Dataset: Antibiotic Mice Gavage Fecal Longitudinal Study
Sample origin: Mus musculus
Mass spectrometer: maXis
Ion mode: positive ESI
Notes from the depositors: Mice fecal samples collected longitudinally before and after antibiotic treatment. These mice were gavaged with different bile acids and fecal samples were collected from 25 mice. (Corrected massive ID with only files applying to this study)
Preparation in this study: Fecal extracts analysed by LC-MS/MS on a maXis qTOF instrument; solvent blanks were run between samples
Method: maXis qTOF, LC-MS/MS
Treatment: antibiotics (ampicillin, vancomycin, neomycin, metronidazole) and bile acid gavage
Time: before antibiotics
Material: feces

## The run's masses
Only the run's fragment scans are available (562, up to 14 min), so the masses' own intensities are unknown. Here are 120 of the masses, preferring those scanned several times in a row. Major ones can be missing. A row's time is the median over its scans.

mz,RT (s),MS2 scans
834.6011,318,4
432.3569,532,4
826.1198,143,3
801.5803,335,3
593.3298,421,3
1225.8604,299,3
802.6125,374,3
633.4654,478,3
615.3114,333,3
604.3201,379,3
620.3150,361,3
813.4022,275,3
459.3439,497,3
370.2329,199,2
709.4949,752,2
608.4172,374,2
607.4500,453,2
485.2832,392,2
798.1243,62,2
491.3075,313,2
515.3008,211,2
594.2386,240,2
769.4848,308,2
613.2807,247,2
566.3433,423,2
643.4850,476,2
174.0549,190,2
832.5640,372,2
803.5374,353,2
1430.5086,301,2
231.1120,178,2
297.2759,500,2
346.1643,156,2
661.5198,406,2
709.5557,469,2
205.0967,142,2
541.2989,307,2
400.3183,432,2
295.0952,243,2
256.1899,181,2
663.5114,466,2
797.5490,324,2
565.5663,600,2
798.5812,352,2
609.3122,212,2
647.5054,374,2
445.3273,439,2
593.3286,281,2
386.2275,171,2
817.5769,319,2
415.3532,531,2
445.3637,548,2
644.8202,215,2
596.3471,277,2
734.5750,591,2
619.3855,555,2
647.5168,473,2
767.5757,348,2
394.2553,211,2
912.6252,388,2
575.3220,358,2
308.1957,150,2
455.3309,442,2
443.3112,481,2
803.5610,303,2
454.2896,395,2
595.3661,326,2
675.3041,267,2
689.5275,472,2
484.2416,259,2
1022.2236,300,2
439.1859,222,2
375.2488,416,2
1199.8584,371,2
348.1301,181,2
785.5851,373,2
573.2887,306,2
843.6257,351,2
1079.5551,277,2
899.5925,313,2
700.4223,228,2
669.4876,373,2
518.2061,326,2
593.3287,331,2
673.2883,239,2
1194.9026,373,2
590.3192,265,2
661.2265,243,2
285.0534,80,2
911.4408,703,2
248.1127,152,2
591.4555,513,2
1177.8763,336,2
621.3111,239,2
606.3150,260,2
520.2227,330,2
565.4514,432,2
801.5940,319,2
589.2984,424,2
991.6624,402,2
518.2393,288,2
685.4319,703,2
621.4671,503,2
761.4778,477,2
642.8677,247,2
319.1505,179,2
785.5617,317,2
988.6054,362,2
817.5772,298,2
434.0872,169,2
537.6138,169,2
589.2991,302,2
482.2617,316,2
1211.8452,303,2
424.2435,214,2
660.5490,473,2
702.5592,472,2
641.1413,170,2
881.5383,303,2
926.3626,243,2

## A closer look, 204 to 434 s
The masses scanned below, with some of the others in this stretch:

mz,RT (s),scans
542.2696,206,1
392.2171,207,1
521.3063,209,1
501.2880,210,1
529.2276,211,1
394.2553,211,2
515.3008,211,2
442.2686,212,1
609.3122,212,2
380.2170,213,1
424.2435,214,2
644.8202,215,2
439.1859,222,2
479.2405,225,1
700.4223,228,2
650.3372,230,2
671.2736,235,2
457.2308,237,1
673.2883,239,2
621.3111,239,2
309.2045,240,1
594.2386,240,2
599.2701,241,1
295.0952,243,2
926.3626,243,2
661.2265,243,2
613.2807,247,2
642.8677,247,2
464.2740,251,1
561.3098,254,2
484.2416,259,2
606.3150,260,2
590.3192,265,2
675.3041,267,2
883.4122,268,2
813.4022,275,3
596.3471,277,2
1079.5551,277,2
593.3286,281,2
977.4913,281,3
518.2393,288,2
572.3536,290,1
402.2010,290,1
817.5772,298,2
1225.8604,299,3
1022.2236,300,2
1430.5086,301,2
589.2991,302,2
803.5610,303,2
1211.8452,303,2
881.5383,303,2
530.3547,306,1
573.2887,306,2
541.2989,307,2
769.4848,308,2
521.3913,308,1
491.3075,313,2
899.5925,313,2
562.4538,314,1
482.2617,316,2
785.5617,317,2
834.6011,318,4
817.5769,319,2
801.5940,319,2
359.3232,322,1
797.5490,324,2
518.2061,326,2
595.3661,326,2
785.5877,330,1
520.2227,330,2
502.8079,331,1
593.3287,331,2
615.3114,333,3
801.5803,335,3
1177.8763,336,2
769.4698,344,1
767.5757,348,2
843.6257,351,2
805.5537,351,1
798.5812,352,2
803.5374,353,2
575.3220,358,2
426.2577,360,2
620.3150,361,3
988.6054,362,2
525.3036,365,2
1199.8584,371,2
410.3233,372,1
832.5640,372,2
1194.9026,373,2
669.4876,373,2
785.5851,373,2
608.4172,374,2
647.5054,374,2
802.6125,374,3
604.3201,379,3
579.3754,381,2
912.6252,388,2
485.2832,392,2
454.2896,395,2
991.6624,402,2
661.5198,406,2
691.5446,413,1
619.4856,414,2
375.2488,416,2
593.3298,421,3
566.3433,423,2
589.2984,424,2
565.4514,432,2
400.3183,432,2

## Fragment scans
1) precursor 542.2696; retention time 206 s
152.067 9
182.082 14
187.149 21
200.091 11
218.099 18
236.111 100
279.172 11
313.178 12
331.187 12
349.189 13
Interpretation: Likely formula C25H39N3O10 ([M+H]+, ion C25H40N3O10+). A better scan would help confirm this.
Assigned peaks: 331.187: C15H27N2O6+ | 236.111: C9H18NO6+ | 200.091: C9H14NO4+ | 187.149: C14H19+ | 152.067: C3H10N3O4+
Possible structures for C25H39N3O10 [M+H]+ (probability): CC(C)CC(NC(=O)C(NCC(=O)C(O)C(O)C(O)CO)C(C)O)C(=O)NC(Cc1ccccc1)C(=O)O (in silico): 15% | not listed: 85%

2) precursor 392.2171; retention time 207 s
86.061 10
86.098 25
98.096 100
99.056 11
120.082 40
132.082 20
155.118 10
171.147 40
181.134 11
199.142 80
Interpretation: Small ions: 155.118 C8H15N2O+, 120.082 C8H10N+, 99.056 C4H7N2O+, 98.096 C6H12N+. Possible markers: 120.082 (phenylalanine immonium).

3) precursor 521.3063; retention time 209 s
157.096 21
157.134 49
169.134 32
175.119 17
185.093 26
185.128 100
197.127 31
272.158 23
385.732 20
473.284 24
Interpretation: Small ions: 169.134 C9H17N2O+, 157.134 C8H17N2O+.

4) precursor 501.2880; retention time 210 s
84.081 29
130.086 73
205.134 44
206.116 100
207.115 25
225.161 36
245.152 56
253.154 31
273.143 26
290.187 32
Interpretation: Small ions: 84.081 C5H10N+. Possible markers: 84.081 (lysine or pipecolate immonium).

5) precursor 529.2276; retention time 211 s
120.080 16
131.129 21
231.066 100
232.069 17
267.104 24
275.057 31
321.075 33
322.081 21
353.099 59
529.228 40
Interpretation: Small ions: 131.129 C5H15N4+.

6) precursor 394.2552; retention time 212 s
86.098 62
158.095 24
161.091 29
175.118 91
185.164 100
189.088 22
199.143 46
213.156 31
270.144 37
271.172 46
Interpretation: Small ions: 161.091 C6H13N2O3+, 158.095 C11H12N+.

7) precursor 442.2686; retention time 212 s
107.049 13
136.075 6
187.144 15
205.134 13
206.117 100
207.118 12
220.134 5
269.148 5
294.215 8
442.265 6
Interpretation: Likely formula C25H35N3O4 ([M+H]+, ion C25H36N3O4+).
Assigned peaks: 442.265: precursor | 269.148: C13H21N2O4+ | 220.134: C13H18NO2+ | 206.117: C12H16NO2+ | 205.134: C12H17N2O+ | 187.144: C9H19N2O2+ | 136.075: C8H10NO+ | 107.049: C7H7O+
Possible structures for C25H35N3O4 [M+H]+ (probability): O=C(CCc1ccc(O)cc1)NCCCCNCCCNC(=O)CCc1ccc(O)cc1 (in silico): 9% | NCCCCN(CCCNC(=O)CCc1ccc(O)cc1)C(=O)CCc1ccc(O)cc1 (in silico): 8% | not listed: 83%

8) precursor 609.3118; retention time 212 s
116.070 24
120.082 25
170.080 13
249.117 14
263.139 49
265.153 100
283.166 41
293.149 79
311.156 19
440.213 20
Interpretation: Best ion formula, uncertain: C29H45N4O10+. A better scan would help confirm this.
Assigned peaks: 311.156: C10H23N4O7+ | 293.149: C15H21N2O4+ | 283.166: C14H23N2O4+ | 265.153: C14H21N2O3+ | 263.139: C14H19N2O3+ | 170.080: C8H12NO3+ | 120.082: C8H10N+ | 116.070: C5H10NO2+

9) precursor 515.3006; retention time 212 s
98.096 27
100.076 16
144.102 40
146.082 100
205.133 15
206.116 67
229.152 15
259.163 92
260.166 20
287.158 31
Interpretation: Small ions: 144.102 C7H14NO2+, 100.076 C5H10NO+, 98.096 C6H12N+.

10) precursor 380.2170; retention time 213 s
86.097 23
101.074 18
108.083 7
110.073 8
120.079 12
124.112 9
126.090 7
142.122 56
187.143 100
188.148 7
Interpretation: Likely formula C19H29N3O5 ([M+H]+, ion C19H30N3O5+).
Assigned peaks: 187.143: C9H19N2O2+ | 142.122: C8H16NO+ | 126.090: C7H12NO+ | 124.112: C8H14N+ | 86.097: C5H12N+
Possible structures for C19H29N3O5 [M+H]+ (probability): Thr-Leu-Phe, CC(C)CC(NC(=O)C(N)C(C)O)C(=O)NC(Cc1ccccc1)C(=O)O: 6% | Thr-Ile-Phe, CCC(C)C(NC(=O)C(N)C(C)O)C(=O)NC(Cc1ccccc1)C(=O)O: 5% | not listed: 89%

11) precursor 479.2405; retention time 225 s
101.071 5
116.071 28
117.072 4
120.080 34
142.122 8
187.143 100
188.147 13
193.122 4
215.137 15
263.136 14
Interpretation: Small ions: 120.080 C8H10N+, 116.071 C5H10NO2+. Possible markers: 120.080 (phenylalanine immonium).

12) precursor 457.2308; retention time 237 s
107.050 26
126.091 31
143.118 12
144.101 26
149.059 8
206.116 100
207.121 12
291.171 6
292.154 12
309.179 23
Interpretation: Best ion formula, uncertain: C25H33N2O6+.
Assigned peaks: 309.179: C16H25N2O4+ | 292.154: C16H22NO4+ | 291.171: C16H23N2O3+ | 206.116: C12H16NO2+ | 149.059: C9H9O2+ | 144.101: C7H14NO2+ | 143.118: C7H15N2O+ | 126.091: C7H12NO+
Possible structures for C25H32N2O6 [M+H]+ (probability): O=C(O)CCCN(CCCNC(=O)CCc1ccc(O)cc1)C(=O)CCc1ccc(O)cc1 (in silico): 12% | not listed: 88%

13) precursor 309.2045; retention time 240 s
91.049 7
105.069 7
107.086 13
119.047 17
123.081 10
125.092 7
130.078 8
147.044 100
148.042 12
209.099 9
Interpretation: Best ion formula, uncertain: C18H29O4+. The call may need more than this one scan.
Assigned peaks: 147.044: C9H7O2+ | 107.086: C8H11+ | 105.069: C8H9+

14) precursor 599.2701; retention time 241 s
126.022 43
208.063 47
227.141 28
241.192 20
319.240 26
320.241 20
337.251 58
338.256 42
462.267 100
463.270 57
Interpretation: No annotation.

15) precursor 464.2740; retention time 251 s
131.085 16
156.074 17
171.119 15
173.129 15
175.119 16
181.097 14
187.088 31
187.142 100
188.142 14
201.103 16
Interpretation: Small ions: 131.085 C10H11+.

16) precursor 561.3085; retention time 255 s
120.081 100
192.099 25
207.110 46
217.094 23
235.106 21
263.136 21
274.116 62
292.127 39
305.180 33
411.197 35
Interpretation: Small ions: 120.081 C8H10N+. Possible markers: 120.081 (phenylalanine immonium).

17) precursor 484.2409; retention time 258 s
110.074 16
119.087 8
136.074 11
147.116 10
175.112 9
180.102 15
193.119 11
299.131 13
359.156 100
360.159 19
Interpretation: Small ions: 147.116 C11H15+.

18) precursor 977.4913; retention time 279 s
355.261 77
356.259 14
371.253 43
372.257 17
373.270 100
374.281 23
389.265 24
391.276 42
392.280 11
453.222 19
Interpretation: Best ion formula, uncertain: C48H81O16S2+. Much of the strong signal is not assigned to this ion.

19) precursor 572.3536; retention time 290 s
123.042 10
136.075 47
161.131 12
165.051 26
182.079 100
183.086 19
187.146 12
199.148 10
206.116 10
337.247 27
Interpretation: Small ions: 161.131 C12H17+.

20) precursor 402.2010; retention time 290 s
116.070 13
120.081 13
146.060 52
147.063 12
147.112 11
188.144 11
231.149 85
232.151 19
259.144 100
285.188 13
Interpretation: Small ions: 147.112 C6H15N2O2+, 120.081 C8H10N+, 116.070 C5H10NO2+.

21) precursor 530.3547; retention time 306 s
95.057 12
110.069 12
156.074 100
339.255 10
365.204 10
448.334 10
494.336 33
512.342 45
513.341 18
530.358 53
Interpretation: Mass differences fit H2O to 512.342.

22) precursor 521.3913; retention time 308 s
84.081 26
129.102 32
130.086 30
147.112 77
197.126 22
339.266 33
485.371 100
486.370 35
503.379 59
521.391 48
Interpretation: Likely Lys-DCA, CC(CCC(=O)NC(CCCCN)C(=O)O)C1CCC2C3CCC4CC(O)CCC4(C)C3CC(O)C12C or a close isomer (C30H52N2O5, [M+H]+). Likely class: Steroids and steroid derivatives.
Assigned peaks: 521.391: precursor | 485.371: C30H49N2O3+ (2 H2O lost) | 339.266: C19H35N2O3+ | 130.086: C6H12NO2+ | 129.102: C6H13N2O+ | 84.081: C5H10N+
Possible structures for C30H52N2O5 [M+H]+ (probability): Lys-DCA, CC(CCC(=O)NC(CCCCN)C(=O)O)C1CCC2C3CCC4CC(O)CCC4(C)C3CC(O)C12C: 14% | CC(CCC(=O)NCCCCC(N)C(=O)O)C1CCC2C3CCC4CC(O)CCC4(C)C3CC(O)C12C: 3% | not listed: 83%

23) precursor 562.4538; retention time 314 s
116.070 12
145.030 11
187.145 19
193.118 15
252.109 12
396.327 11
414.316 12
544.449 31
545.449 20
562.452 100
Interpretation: Small ions: 116.070 C5H10NO2+.

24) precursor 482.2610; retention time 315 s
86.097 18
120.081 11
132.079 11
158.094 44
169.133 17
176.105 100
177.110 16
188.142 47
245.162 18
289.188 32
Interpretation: Small ions: 120.081 C8H10N+, 86.097 C5H12N+. Possible markers: 86.097 (leucine or isoleucine immonium).

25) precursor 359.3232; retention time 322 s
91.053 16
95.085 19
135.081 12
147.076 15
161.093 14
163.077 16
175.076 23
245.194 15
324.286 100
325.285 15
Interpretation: Mass differences fit H2O + NH3 to 324.286. Small ions: 147.076 C5H11N2O3+, 135.081 C9H11O+, 95.085 C7H11+, 91.053 C7H7+. Possible markers: 91.053 (benzyl or tropylium).

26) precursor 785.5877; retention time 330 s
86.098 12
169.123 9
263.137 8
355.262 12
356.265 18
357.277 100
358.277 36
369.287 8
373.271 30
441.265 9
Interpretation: No annotation.

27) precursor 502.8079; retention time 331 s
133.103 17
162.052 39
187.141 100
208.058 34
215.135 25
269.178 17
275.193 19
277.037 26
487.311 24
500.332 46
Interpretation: No confident match or formula.

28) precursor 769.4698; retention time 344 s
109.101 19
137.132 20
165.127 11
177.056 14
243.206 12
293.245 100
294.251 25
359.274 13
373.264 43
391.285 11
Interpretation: Small ions: 137.132 C10H17+, 109.101 C8H13+.

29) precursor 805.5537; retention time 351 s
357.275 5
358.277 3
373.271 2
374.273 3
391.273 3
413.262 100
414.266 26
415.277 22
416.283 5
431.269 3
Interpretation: Best ion formula, uncertain: C48H76NaO8+. The selected precursor is its M+2 isotope peak.

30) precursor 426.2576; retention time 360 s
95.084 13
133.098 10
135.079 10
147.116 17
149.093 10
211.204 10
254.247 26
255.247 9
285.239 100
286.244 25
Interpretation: Mass differences fit C2H8NO4P to 285.239.

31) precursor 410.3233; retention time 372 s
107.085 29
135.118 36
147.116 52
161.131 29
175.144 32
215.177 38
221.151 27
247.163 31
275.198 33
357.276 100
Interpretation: Likely Deoxycholic acid, CC(CCC(=O)O)C1CCC2C3CCC4CC(O)CCC4(C)C3CC(O)C12C or a close isomer (C24H40O4, [M+NH4]+). Likely class: Steroids and steroid derivatives.
Assigned peaks: 357.276: C24H37O2+ (2 H2O + NH3 lost) | 161.131: C12H17+ | 147.116: C11H15+ | 135.118: C10H15+ | 107.085: C8H11+
Possible structures for C24H40O4 [M+NH4]+ (probability): Deoxycholic acid, CC(CCC(=O)O)C1CCC2C3CCC4CC(O)CCC4(C)C3CC(O)C12C: 40% | Hyodeoxycholic acid, CC(CCC(=O)O)C1CCC2C3CC(O)C4CC(O)CCC4(C)C3CCC12C: 8% | ChenoDeoxyCholic acid, CC(CCC(=O)O)C1CCC2C3C(O)CC4CC(O)CCC4(C)C3CCC12C: 8% | CC(CCC(=O)O)C1CCC2C3CCC4CC(O)CCC4(C)C3C(O)CC12C: 4% | 11beta,12beta-Dihydroxy-5beta-cholan-24-oic Acid, CC(CCC(=O)O)C1CCC2C3CCC4CCCCC4(C)C3C(O)C(O)C12C: 4% | not listed: 36%

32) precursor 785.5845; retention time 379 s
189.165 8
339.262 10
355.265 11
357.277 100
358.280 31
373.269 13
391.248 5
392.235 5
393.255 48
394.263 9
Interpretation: Appears at about the same time as scan 31, and together they fit one molecule, C24H40O4, as [M+NH4]+ there and [2M+H]+ here. The ion is then C48H81O8+.
Assigned peaks: 393.255: C30H33+ | 391.248: C23H35O5+ | 357.277: C24H37O2+ | 355.265: C24H35O2+ | 189.165: C14H21+
Possible structures for C24H40O4 [2M+H]+ (probability): Deoxycholic acid, CC(CCC(=O)O)C1CCC2C3CCC4CC(O)CCC4(C)C3CC(O)C12C: 21% | ChenoDeoxyCholic acid, CC(CCC(=O)O)C1CCC2C3C(O)CC4CC(O)CCC4(C)C3CCC12C: 7% | CC(CCC(=O)O)C1CCC2C3CCC4CC(O)CCC4(C)C3C(O)CC12C: 4% | Hyodeoxycholic acid, CC(CCC(=O)O)C1CCC2C3CC(O)C4CC(O)CCC4(C)C3CCC12C: 4% | 1beta,3alpha-Dihydroxy-5beta-cholan-24-oic Acid, CC(CCC(=O)O)C1CCC2C3CCC4CC(O)CC(O)C4(C)C3CCC12C: 3% | not listed: 61%

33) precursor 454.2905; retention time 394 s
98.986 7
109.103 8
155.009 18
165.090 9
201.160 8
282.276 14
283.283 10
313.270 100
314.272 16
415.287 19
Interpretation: Composition C21H45NO7P+; not identified further.

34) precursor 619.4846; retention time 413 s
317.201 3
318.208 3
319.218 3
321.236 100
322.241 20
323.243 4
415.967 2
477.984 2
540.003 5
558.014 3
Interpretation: Composition C36H68NaO6+; not identified further. Much of the strong signal is not assigned to this ion.

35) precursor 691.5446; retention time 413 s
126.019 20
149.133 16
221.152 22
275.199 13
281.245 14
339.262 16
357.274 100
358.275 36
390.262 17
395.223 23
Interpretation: Small ions: 149.133 C11H17+, 126.019 C5H4NO3+.

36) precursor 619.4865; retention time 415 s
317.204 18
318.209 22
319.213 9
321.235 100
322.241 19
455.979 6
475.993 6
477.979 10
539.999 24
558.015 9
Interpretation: Best ion formula, uncertain: C36H68NaO6+. A better scan would help confirm this. Much of the strong signal is not assigned to this ion.

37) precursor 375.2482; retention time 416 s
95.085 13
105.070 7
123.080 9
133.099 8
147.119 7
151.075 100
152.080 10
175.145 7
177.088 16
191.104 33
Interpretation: Formula candidates: C18H35N2O6+ 0.37. Small ions: 105.070 C8H9+, 95.085 C7H11+.

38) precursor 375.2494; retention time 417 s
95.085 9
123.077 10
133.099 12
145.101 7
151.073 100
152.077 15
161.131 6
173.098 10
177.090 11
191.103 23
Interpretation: Small ions: 145.101 C11H13+, 95.085 C7H11+.

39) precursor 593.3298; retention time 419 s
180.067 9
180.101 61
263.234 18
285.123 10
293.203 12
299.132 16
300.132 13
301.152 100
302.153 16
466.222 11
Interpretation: Likely formula C33H44N4O6 ([M+H]+, ion C33H45N4O6+). Likely class: Tetrapyrroles and derivatives. A better scan would help confirm this.
Assigned peaks: 466.222: C27H32NO6+ | 300.132: C16H18N3O3+ | 285.123: C16H17N2O3+ | 263.234: C16H29N3+• | 180.101: C10H14NO2+
Possible structures for C33H44N4O6 [M+H]+ (probability): CCC1=C(C)C(Cc2[nH]c(Cc3[nH]c(CC4NC(=O)C(C)C4CC)c(C)c3CCC(=O)O)c(CCC(=O)O)c2C)=NC1=O: 27% | CCC1=C(C)C(Cc2[nH]c(Cc3[nH]c(CC4NC(=O)C(CC)=C4C)c(C)c3CCC(=O)O)c(CCC(=O)O)c2C)NC1=O: 5% | not listed: 68%

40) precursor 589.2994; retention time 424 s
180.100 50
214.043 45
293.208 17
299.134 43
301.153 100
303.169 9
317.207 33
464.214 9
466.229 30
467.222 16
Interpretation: Likely formula C33H40N4O6 ([M+H]+, ion C33H41N4O6+). Likely class: Tetrapyrroles and derivatives. A better scan would help confirm this.
Assigned peaks: 467.222: C31H31O4+ | 317.207: C15H29N2O5+ | 303.169: C17H23N2O3+ | 301.153: C17H21N2O3+ | 299.134: C12H19N4O5+ | 293.208: C13H29N2O5+
Possible structures for C33H40N4O6 [M+H]+ (probability): C=CC1=C(C)C(Cc2[nH]c(Cc3[nH]c(CC4NC(=O)C(C)=C4C=C)c(C)c3CCC(=O)O)c(CCC(=O)O)c2C)NC1=O: 16% | not listed: 84%

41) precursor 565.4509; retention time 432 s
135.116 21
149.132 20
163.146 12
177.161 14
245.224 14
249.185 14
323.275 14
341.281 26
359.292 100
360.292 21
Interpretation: Small ions: 149.132 C11H17+, 135.116 C10H15+.

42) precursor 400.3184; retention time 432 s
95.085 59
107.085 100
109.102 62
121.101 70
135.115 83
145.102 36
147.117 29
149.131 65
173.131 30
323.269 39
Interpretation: Best ion formula, uncertain: C26H42NO2+. The call may need more than this one scan.
Assigned peaks: 147.117: C11H15+ | 121.101: C9H13+ | 109.102: C8H13+ | 107.085: C8H11+ | 95.085: C7H11+

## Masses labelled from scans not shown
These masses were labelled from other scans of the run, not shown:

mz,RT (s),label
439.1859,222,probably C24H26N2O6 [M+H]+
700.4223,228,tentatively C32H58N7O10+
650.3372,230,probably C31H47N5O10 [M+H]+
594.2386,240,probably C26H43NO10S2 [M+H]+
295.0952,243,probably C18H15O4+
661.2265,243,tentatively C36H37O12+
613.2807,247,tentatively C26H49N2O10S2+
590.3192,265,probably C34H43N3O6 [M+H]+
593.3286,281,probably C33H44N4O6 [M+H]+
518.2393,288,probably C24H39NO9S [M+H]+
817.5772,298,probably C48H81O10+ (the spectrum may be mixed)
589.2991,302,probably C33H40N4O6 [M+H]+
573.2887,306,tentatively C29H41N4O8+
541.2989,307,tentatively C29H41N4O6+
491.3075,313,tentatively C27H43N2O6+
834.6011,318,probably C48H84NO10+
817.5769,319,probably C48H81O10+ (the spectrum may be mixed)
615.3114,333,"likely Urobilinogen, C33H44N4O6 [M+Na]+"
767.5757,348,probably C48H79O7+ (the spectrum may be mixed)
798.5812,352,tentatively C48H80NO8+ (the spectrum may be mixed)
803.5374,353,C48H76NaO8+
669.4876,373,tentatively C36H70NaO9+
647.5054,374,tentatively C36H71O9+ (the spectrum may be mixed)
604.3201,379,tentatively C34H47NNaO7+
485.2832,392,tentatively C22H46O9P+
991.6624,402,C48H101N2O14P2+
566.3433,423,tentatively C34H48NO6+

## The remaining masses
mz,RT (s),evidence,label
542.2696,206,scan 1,probably C25H39N3O10 [M+H]+
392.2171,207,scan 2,unassigned
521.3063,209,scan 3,unassigned
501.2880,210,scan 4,unassigned
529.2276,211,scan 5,unassigned
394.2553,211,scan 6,unassigned
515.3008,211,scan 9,unassigned
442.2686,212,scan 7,probably C25H35N3O4 [M+H]+
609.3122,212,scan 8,tentatively C29H45N4O10+
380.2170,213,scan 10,probably C19H29N3O5 [M+H]+
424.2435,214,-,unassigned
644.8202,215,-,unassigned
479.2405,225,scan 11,unassigned
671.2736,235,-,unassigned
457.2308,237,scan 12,tentatively C25H33N2O6+
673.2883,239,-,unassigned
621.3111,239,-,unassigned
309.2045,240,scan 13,tentatively C18H29O4+
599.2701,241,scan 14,unassigned
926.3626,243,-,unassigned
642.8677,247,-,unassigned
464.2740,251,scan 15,unassigned
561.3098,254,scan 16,unassigned
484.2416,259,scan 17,unassigned
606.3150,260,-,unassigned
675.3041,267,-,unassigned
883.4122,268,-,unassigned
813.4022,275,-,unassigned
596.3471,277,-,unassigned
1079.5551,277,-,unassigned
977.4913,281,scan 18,tentatively C48H81O16S2+ (the spectrum may be mixed)
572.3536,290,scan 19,unassigned
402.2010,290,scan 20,unassigned
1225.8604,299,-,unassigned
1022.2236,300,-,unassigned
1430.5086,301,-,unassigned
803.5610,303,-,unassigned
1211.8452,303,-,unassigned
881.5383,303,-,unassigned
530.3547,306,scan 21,unassigned
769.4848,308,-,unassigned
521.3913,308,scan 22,"likely Lys-DCA or an isomer, C30H52N2O5 [M+H]+"
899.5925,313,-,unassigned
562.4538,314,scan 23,unassigned
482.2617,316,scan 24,unassigned
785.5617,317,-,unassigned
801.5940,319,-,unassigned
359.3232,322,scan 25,unassigned
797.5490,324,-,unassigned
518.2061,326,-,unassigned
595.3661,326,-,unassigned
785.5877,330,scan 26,unassigned
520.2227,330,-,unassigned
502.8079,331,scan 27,unassigned
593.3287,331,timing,probably [M+H]+ of the molecule that gives 615.3114 (likely Urobilinogen)
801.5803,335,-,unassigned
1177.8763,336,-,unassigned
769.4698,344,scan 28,unassigned
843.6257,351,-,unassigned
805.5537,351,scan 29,perhaps an isotope peak of C48H76NaO8+
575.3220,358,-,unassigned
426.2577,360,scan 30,unassigned
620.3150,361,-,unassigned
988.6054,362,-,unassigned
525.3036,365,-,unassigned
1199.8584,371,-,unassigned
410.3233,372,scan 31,"likely Deoxycholic acid or an isomer, C24H40O4 [M+NH4]+"
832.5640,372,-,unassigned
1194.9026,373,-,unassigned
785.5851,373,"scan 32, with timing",probably [2M+H]+ of the molecule that gives 410.3233 (likely Deoxycholic acid or an isomer)
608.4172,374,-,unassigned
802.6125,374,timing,probably [2M+NH4]+ of the molecule that gives 410.3233 (likely Deoxycholic acid or an isomer)
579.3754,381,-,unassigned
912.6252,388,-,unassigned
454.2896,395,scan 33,probably C21H45NO7P+
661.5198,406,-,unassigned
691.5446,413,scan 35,unassigned
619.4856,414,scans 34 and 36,probably C36H68NaO6+ (the spectrum may be mixed)
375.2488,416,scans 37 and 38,unassigned
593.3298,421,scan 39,probably C33H44N4O6 [M+H]+
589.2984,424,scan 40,probably C33H40N4O6 [M+H]+
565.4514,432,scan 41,unassigned
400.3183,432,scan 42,tentatively C26H42NO2+

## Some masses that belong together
- At 333 s, 2 masses probably come from one molecule, likely Urobilinogen (C33H44N4O6): 615.3114 [M+Na]+ and 593.3287 [M+H]+.
- At 372 s, 3 masses probably come from one molecule, likely Deoxycholic acid or an isomer (C24H40O4): 410.3233 [M+NH4]+, 785.5851 [2M+H]+ and 802.6125 [2M+NH4]+.